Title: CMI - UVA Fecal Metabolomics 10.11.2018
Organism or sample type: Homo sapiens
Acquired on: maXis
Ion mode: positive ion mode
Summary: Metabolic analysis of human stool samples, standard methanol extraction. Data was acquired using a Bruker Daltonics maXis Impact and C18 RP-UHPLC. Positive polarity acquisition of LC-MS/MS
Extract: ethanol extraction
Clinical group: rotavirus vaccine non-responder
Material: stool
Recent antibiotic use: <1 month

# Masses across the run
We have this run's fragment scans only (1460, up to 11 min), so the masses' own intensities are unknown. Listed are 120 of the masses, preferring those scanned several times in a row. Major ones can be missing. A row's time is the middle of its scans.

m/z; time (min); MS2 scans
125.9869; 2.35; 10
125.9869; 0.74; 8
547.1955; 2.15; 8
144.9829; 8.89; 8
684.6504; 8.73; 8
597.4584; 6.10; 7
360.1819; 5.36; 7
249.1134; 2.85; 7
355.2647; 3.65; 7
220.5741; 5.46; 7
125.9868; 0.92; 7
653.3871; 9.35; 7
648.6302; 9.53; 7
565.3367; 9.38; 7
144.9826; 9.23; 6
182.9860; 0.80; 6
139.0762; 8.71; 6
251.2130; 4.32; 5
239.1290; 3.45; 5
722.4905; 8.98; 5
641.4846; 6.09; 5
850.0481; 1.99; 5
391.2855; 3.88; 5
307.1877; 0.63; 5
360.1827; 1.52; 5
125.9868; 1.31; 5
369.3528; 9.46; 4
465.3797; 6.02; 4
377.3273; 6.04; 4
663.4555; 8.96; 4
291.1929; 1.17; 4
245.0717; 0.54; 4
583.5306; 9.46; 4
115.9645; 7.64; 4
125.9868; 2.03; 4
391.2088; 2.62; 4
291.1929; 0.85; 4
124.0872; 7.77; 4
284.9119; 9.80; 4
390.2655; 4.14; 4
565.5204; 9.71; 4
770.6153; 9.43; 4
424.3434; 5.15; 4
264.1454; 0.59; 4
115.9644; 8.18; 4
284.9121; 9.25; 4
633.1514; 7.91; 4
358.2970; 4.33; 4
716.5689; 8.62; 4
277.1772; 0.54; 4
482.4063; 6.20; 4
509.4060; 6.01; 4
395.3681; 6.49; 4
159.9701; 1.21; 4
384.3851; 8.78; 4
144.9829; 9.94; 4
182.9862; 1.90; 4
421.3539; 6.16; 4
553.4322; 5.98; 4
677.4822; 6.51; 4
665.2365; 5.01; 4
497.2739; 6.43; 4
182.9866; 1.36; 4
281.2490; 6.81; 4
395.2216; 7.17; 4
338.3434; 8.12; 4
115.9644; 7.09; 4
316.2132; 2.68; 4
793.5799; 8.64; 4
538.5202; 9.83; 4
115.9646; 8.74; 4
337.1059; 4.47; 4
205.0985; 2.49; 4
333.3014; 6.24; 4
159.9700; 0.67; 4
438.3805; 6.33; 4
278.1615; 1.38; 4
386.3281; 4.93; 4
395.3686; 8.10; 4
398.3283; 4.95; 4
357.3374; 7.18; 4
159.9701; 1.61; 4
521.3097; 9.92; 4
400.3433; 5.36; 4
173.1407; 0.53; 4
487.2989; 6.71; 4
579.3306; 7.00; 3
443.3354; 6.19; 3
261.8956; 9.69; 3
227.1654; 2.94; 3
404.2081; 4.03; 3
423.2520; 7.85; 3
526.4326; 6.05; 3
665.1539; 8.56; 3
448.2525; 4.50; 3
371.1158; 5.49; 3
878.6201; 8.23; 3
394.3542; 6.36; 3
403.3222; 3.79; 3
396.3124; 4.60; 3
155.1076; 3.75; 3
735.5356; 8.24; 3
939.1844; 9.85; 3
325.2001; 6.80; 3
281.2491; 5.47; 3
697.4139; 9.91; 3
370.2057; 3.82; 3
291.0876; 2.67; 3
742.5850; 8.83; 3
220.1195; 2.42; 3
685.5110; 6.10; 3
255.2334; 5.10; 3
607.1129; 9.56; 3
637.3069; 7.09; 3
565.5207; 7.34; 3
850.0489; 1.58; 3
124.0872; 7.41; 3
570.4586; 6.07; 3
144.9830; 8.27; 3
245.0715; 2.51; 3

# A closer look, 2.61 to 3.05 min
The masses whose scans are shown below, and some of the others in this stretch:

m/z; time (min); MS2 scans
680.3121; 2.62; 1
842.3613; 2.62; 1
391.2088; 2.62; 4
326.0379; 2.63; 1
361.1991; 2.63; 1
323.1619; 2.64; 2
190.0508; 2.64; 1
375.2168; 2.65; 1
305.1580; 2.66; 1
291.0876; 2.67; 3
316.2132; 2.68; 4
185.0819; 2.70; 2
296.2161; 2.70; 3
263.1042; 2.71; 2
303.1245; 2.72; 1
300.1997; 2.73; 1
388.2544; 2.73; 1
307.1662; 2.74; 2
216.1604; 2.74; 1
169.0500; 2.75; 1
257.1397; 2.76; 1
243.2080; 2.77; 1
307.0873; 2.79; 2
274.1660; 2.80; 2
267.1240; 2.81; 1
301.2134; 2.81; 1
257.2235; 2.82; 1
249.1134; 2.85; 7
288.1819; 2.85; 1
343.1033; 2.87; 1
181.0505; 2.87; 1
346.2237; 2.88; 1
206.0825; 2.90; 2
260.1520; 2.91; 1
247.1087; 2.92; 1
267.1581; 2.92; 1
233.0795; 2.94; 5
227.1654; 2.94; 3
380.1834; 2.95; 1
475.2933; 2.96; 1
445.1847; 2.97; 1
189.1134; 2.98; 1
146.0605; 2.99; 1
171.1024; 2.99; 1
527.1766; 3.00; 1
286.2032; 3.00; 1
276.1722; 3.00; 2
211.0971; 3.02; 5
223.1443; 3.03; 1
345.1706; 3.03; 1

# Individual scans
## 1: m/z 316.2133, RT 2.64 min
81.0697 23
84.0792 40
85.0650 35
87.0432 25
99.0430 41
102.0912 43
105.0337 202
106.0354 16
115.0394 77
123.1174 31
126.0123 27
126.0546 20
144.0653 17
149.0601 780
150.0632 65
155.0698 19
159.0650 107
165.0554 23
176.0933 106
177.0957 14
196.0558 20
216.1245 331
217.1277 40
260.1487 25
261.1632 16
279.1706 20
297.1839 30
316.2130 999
[M+H]+ of C16H29NO5; a weak lead is COC(=O)CCC(=O)OCCN1C(C)(C)CC(O)CC1(C)C or something close to it. Estimated probability 0.52.
Structure candidates for C16H29NO5 [M+H]+, most likely first:
COC(=O)CCC(=O)OCCN1C(C)(C)CC(O)CC1(C)C: 41%
C=C(CC(=O)OC)OOCCN1C(C)(C)CC(O)CC1(C)C: 7%
COC(=O)CCC(=O)OCCN1C(C)(C)CCC(O)C1(C)C: 5%
other: 47%
Assigned peaks:
m/z 85.0650 C5H9O+
m/z 102.0912 C5H12NO+
m/z 105.0337 C7H5O+
m/z 115.0394 C5H7O3+
m/z 149.0601 C9H9O2+
m/z 159.0650 C7H11O4+ (loss of C9H19NO)
m/z 216.1245 C10H18NO4+ (loss of C6H12O)
m/z 316.2130 C16H30NO5+ precursor

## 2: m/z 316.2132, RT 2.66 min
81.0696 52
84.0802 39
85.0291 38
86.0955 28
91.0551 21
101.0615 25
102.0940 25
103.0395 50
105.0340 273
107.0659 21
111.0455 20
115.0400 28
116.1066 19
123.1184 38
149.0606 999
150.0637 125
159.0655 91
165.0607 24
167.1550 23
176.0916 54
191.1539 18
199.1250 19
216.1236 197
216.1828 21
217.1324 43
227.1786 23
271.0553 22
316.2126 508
[M+H]+ of C16H29NO5; a weak lead is COC(=O)CCC(=O)OCCN1C(C)(C)CC(O)CC1(C)C or something close to it. Estimated probability 0.52.
Structure candidates for C16H29NO5 [M+H]+, most likely first:
COC(=O)CCC(=O)OCCN1C(C)(C)CC(O)CC1(C)C: 41%
C=C(CC(=O)OC)OOCCN1C(C)(C)CC(O)CC1(C)C: 7%
COC(=O)CCC(=O)OCCN1C(C)(C)CCC(O)C1(C)C: 5%
other: 47%
Assigned peaks:
m/z 81.0696 C6H9+
m/z 103.0395 C4H7O3+
m/z 105.0340 C7H5O+
m/z 149.0606 C9H9O2+
m/z 159.0655 C7H11O4+ (loss of C9H19NO)
m/z 176.0916 C7H14NO4+ (loss of C9H16O)
m/z 216.1236 C10H18NO4+ (loss of C6H12O)
m/z 316.2126 C16H30NO5+ precursor

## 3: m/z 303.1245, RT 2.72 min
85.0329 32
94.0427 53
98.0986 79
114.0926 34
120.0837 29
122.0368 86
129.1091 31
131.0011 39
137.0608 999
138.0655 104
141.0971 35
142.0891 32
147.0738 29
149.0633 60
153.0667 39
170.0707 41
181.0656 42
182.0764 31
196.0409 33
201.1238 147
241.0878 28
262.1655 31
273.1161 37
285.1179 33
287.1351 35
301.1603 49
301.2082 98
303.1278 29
Best ion formula, uncertain: C17H19O5+. Estimated probability 0.59.
Assigned peaks:
m/z 137.0608 C8H9O2+ (loss of C9H10O3)
m/z 181.0656 C13H9O+ (loss of C4H10O4)

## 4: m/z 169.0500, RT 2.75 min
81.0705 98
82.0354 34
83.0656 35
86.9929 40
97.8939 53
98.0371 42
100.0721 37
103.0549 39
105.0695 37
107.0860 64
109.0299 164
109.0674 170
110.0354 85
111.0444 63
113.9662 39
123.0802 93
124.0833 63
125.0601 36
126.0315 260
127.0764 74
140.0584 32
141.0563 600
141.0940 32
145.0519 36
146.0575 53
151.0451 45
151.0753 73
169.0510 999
Ion C8H9O4+, likely [M+H]+ of C8H8O4; structure open.

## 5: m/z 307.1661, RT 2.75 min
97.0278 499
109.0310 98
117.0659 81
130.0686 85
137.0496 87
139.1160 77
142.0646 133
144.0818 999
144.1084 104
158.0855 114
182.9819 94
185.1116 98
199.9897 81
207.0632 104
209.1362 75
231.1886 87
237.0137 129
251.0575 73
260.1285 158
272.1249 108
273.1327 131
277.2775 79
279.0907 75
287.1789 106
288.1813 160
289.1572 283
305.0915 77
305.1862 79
Best ion formula, uncertain: C16H23N2O4+. Estimated probability 0.55.
Assigned peaks:
m/z 97.0278 C5H5O2+
m/z 117.0659 C4H9N2O2+ (loss of C12H14O2)
m/z 142.0646 C10H8N+ (loss of C6H15NO4)
m/z 144.0818 C10H10N+ (loss of C6H13NO4)
m/z 260.1285 C15H18NO3+ (loss of CH5NO)

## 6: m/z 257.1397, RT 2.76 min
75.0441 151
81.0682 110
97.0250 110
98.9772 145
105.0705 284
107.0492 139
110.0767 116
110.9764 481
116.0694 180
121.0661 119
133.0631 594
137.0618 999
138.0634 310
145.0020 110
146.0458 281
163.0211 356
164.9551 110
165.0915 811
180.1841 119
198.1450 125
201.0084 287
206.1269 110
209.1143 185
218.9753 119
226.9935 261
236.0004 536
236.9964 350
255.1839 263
Best ion formula, uncertain: C13H21O5+. This scan alone may not settle the call. Much of the strong signal is not assigned to this ion.

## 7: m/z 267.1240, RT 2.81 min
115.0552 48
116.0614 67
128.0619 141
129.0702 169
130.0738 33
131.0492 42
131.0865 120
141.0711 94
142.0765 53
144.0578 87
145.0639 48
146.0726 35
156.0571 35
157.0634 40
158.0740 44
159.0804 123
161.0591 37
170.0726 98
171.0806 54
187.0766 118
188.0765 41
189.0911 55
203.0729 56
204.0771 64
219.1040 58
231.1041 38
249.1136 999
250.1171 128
Ion C14H19O5+, likely [M+H]+ of C14H18O5; structure open. Estimated probability 0.96.
Assigned peaks:
m/z 115.0552 C9H7+ (loss of C5H12O5)
m/z 128.0619 C10H8+•
m/z 129.0702 C10H9+ (loss of C4H10O5)
m/z 131.0492 C9H7O+ (loss of C5H12O4)
m/z 131.0865 C10H11+ (loss of C4H8O5)
m/z 141.0711 C11H9+
m/z 159.0804 C11H11O+ (loss of C3H8O4)
m/z 171.0806 C12H11O+
m/z 187.0766 C12H11O2+
m/z 189.0911 C12H13O2+ (loss of C2H6O3)
m/z 249.1136 C14H17O4+ (loss of H2O)

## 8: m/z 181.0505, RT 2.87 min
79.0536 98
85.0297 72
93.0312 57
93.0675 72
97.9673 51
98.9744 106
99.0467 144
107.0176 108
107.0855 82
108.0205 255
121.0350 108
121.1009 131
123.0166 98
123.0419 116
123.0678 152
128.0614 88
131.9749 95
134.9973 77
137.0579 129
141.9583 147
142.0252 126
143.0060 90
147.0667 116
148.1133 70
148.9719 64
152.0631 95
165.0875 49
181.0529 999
No confident formula. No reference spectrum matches.

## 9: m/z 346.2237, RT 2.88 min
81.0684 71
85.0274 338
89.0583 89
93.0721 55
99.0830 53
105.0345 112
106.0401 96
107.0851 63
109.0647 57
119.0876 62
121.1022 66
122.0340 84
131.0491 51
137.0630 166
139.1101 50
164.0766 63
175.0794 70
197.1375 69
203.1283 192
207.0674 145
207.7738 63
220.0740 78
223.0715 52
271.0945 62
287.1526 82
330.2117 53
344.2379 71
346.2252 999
Best ion formula, uncertain: C17H32NO6+. This scan alone may not settle the call.

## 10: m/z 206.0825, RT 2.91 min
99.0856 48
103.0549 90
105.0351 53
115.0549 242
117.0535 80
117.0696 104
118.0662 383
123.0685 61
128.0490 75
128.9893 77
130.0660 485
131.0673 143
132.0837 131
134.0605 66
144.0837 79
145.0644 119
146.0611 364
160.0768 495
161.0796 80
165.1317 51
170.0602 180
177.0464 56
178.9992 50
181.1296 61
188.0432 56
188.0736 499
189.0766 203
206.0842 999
Neutral losses: 2 H2O to 170.0602, CH2O2 to 160.0768, C2H4O2 to 146.0611. Low-mass fragments fit 130.0660 C9H8N+, 128.0490 C9H6N+, 118.0662 C8H8N+, 117.0696 C9H9+, 115.0549 C9H7+, 103.0549 C8H7+. Commonly read as 130.0660 (indole methylene), though other structures fit. No confident formula. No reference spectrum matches.

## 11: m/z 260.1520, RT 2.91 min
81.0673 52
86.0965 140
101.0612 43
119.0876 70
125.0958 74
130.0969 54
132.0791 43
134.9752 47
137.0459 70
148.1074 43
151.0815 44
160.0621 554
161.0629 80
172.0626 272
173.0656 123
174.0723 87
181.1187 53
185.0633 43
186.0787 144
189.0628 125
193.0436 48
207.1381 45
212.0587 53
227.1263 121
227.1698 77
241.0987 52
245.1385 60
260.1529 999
[M+H]+ of C13H17N5O; probably 1,N6-Hydroxy-epoxyoctenal-adenine, CCCCCC(O)c1cnc2c3[nH]cnc3ncn12 or a near isomer. Estimated probability 0.74.
Structure candidates for C13H17N5O [M+H]+, most likely first:
1,N6-Hydroxy-epoxyoctenal-adenine, CCCCCC(O)c1cnc2c3[nH]cnc3ncn12: 45%
other: 55%
Assigned peaks:
m/z 86.0965 C5H12N+ (loss of C8H6N4O)
m/z 125.0958 C8H13O+ (loss of C5H5N5)
m/z 130.0969 C5H12N3O+ (loss of C8H6N2)
m/z 137.0459 C5H5N4O+ (loss of C8H13N)
m/z 160.0621 C7H6N5+ (loss of C6H12O)
m/z 172.0626 C8H6N5+ (loss of C5H12O)
m/z 186.0787 C9H8N5+ (loss of C4H10O)
m/z 260.1529 C13H18N5O+ precursor

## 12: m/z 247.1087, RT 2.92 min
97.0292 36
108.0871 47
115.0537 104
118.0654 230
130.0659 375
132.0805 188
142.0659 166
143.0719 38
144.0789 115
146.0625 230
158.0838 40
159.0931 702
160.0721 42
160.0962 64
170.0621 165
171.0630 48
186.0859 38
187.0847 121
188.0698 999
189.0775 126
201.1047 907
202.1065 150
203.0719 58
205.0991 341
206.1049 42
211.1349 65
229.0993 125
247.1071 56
The ion is C13H15N2O3+. This ion alone may not settle the call.

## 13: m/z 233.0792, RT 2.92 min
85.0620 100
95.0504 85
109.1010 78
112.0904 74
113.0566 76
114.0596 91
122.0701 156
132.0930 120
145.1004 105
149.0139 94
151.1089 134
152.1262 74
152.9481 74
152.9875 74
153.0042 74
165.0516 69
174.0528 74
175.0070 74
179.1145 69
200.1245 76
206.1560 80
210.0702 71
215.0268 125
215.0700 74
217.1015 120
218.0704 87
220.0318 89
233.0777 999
Best ion formula, uncertain: C11H14NaO4+.

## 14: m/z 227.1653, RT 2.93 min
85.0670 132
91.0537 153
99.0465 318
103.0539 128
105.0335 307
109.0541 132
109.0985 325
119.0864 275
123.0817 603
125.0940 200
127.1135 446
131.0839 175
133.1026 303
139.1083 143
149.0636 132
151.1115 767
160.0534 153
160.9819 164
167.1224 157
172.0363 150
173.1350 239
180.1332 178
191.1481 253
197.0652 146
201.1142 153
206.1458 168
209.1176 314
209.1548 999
The ion is C13H23O3+.

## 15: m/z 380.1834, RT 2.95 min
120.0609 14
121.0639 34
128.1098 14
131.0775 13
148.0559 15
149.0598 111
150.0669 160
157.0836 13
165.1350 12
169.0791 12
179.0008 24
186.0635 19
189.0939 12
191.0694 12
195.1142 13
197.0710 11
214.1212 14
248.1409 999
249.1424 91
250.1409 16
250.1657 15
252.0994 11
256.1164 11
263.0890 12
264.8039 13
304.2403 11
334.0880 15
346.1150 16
[M+H]+ of C18H25N3O6, probably CCCCCC(=O)Cc1cnc2ccn(C3OC(CO)C(O)C3O)c(=O)n12. Estimated probability 0.75. Likely class: Pyrimidine nucleosides.
Structure candidates for C18H25N3O6 [M+H]+, most likely first:
CCCCCC(=O)Cc1cnc2ccn(C3OC(CO)C(O)C3O)c(=O)n12: 75%
other: 25%
Assigned peaks:
m/z 149.0598 C9H9O2+
m/z 150.0669 C7H8N3O+
m/z 248.1409 C13H18N3O2+ (loss of C5H8O4)

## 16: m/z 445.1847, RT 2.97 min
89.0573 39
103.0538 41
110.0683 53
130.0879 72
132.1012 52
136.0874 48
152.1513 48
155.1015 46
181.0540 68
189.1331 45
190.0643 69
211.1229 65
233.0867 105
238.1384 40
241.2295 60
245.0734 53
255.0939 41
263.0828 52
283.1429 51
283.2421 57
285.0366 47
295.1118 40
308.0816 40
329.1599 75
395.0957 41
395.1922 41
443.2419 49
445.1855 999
Best ion formula, uncertain: C22H30NaO8+. This ion alone may not settle the call.

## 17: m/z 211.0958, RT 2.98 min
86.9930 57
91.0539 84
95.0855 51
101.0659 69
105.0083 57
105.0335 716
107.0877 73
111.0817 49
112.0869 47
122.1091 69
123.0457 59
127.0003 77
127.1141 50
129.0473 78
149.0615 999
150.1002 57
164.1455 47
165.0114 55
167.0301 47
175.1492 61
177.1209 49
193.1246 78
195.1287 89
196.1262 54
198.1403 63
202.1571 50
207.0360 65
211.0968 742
Low-mass fragments fit 95.0855 C7H11+, 91.0539 C7H7+. No confident formula. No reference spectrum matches.

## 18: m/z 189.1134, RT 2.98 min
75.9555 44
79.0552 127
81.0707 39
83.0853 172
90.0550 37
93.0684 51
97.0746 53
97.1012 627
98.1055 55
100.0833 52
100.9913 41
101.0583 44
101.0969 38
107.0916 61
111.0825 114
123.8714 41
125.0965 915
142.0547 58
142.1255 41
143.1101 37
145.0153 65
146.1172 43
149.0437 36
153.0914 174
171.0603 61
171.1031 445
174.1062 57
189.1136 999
[M+H]+ of C9H16O4; best candidate, uncertain: Azelaic acid, O=C(O)CCCCCCCC(=O)O. This scan alone may not settle the call. Estimated probability 0.64.
Structure candidates for C9H16O4 [M+H]+, most likely first:
Azelaic acid, O=C(O)CCCCCCCC(=O)O: 64%
other: 36%
Assigned peaks:
m/z 79.0552 C6H7+
m/z 81.0707 C6H9+ (loss of C3H8O4)
m/z 83.0853 C6H11+ (loss of C3H6O4)
m/z 97.1012 C7H13+ (loss of C2H4O4)
m/z 101.0969 C6H13O+ (loss of C3H4O3)
m/z 125.0965 C8H13O+ (loss of CH2O2 + H2O)
m/z 153.0914 C9H13O2+ (loss of 2 H2O)
m/z 189.1136 C9H17O4+ precursor

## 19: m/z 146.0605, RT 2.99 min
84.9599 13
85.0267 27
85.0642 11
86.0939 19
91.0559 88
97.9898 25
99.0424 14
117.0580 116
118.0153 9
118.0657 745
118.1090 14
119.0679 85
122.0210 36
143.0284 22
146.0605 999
Best ion formula, uncertain: C9H8NO+. This scan alone may not settle the call. Estimated probability 0.75.
Assigned peaks:
m/z 117.0580 C8H7N+•
m/z 118.0657 C8H8N+ (loss of CO)
m/z 146.0605 C9H8NO+ precursor

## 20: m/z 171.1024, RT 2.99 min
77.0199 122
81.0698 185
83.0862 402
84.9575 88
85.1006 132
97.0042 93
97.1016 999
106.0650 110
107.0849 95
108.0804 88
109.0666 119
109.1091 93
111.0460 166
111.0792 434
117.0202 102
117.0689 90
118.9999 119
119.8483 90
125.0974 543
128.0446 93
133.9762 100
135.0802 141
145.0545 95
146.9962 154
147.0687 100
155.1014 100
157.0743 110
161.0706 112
Appears at about the same time as scan 18, and the two masses fit one molecule, C9H16O4, as [M+H]+ there and [M+H-H2O]+ here. So this ion is probably C9H15O3+.

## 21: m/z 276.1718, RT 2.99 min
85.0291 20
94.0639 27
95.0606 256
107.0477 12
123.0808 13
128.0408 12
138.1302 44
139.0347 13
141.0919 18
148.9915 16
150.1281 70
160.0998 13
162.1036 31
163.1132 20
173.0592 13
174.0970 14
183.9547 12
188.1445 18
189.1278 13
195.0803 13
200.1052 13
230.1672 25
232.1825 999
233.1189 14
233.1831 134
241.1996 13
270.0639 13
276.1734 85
The ion is C15H22N3O2+. Estimated probability 0.95.
Structure candidates for C15H21N3O2 [M+H]+, most likely first:
CCCCCc1cccn1C(Cc1cnc[nH]1)C(=O)O (in silico): 12%
other: 88%
Assigned peaks:
m/z 95.0606 C5H7N2+ (loss of C10H15NO2)
m/z 150.1281 C10H16N+ (loss of C5H6N2O2)
m/z 232.1825 C14H22N3+ (loss of CO2)
m/z 276.1734 C15H22N3O2+ precursor

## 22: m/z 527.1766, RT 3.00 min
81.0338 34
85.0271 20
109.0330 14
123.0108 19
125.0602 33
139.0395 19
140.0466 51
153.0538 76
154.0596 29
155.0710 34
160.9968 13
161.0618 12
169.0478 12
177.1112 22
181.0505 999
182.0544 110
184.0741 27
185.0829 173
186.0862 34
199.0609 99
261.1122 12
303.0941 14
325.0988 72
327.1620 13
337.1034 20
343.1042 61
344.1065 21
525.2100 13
[M+H]+ of C24H30O13; a weak lead is COc1cc(C(=O)OCC2OC(Oc3cc(OC)c(OC)c(OC)c3)C(O)C(O)C2O)cc(OC)c1O or something close to it. Estimated probability 0.53. Likely class: Tannins.
Structure candidates for C24H30O13 [M+H]+, most likely first:
COc1cc(C(=O)OCC2OC(Oc3cc(OC)c(OC)c(OC)c3)C(O)C(O)C2O)cc(OC)c1O: 12%
COc1cc(OC)c(OC2OC(COC(=O)c3cc(OC)c(O)c(OC)c3)C(O)C(O)C2O)c(OC)c1 (in silico): 4%
other: 84%
Assigned peaks:
m/z 181.0505 C9H9O4+
m/z 199.0609 C9H11O5+
m/z 343.1042 C15H19O9+ (loss of C9H12O4)

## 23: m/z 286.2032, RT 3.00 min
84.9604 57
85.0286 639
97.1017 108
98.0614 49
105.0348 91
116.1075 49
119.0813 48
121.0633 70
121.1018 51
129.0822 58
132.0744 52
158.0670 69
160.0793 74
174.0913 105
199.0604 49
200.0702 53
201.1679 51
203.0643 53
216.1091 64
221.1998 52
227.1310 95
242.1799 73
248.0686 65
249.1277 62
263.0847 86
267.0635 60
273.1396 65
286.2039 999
Low-mass fragments fit 121.1018 C9H13+, 116.1075 C6H14NO+, 97.1017 C7H13+, 85.0286 C4H5O2+. No confident formula. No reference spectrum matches.

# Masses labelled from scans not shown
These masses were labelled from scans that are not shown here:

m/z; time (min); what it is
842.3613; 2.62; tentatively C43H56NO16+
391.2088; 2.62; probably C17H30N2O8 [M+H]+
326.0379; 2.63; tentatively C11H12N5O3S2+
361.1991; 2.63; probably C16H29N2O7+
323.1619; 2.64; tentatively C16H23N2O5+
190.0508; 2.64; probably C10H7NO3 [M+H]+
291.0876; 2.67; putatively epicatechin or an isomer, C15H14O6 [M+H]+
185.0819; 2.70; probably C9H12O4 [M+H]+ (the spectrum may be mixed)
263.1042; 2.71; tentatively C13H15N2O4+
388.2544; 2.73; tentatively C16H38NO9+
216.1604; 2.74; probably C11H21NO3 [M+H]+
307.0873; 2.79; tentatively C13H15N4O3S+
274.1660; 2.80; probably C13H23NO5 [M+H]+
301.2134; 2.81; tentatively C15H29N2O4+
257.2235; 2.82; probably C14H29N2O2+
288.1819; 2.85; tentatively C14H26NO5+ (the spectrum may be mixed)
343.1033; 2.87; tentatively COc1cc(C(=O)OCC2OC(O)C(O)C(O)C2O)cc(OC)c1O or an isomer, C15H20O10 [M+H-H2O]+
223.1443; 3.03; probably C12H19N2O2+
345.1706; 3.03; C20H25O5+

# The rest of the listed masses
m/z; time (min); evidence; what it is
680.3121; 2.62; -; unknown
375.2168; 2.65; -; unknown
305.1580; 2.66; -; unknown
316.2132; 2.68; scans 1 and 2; tentatively COC(=O)CCC(=O)OCCN1C(C)(C)CC(O)CC1(C)C or an isomer, C16H29NO5 [M+H]+, usually a lab contaminant
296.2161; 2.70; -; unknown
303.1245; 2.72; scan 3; tentatively C17H19O5+
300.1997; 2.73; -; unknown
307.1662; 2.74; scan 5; tentatively C16H23N2O4+
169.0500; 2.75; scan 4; probably C8H8O4 [M+H]+
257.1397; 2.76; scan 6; tentatively C13H21O5+ (the spectrum may be mixed)
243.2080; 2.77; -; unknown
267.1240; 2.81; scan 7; probably C14H18O5 [M+H]+
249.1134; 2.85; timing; probably [M+H-H2O]+ of the molecule that gives 267.1240 (C14H18O5)
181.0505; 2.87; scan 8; unknown
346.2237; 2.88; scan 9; tentatively C17H32NO6+
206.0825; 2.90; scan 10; unknown
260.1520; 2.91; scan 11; likely 1,N6-Hydroxy-epoxyoctenal-adenine or an isomer, C13H17N5O [M+H]+
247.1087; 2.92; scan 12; probably C13H15N2O3+
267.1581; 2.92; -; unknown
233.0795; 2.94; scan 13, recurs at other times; tentatively C11H14NaO4+ (perhaps background, or a peak's tail)
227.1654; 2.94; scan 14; probably C13H23O3+
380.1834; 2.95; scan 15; likely CCCCCC(=O)Cc1cnc2ccn(C3OC(CO)C(O)C3O)c(=O)n12, C18H25N3O6 [M+H]+
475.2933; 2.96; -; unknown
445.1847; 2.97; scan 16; tentatively C22H30NaO8+
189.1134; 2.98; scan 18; tentatively Azelaic acid, C9H16O4 [M+H]+
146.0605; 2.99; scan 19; tentatively C9H8NO+
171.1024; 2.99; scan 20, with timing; probably [M+H-H2O]+ of the molecule that gives 189.1134 (tentatively Azelaic acid)
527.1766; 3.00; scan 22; tentatively COc1cc(C(=O)OCC2OC(Oc3cc(OC)c(OC)c(OC)c3)C(O)C(O)C2O)cc(OC)c1O or an isomer, C24H30O13 [M+H]+
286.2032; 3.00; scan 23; unknown
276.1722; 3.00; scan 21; C15H22N3O2+
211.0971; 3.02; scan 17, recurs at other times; unknown (perhaps background, or a peak's tail)

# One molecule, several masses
- At 2.81 min, 2 masses probably come from one molecule, C14H18O5: 267.1240 [M+H]+ and 249.1134 [M+H-H2O]+.
- At 2.98 min, 2 masses probably come from one molecule, tentatively Azelaic acid (C9H16O4): 189.1134 [M+H]+ and 171.1024 [M+H-H2O]+.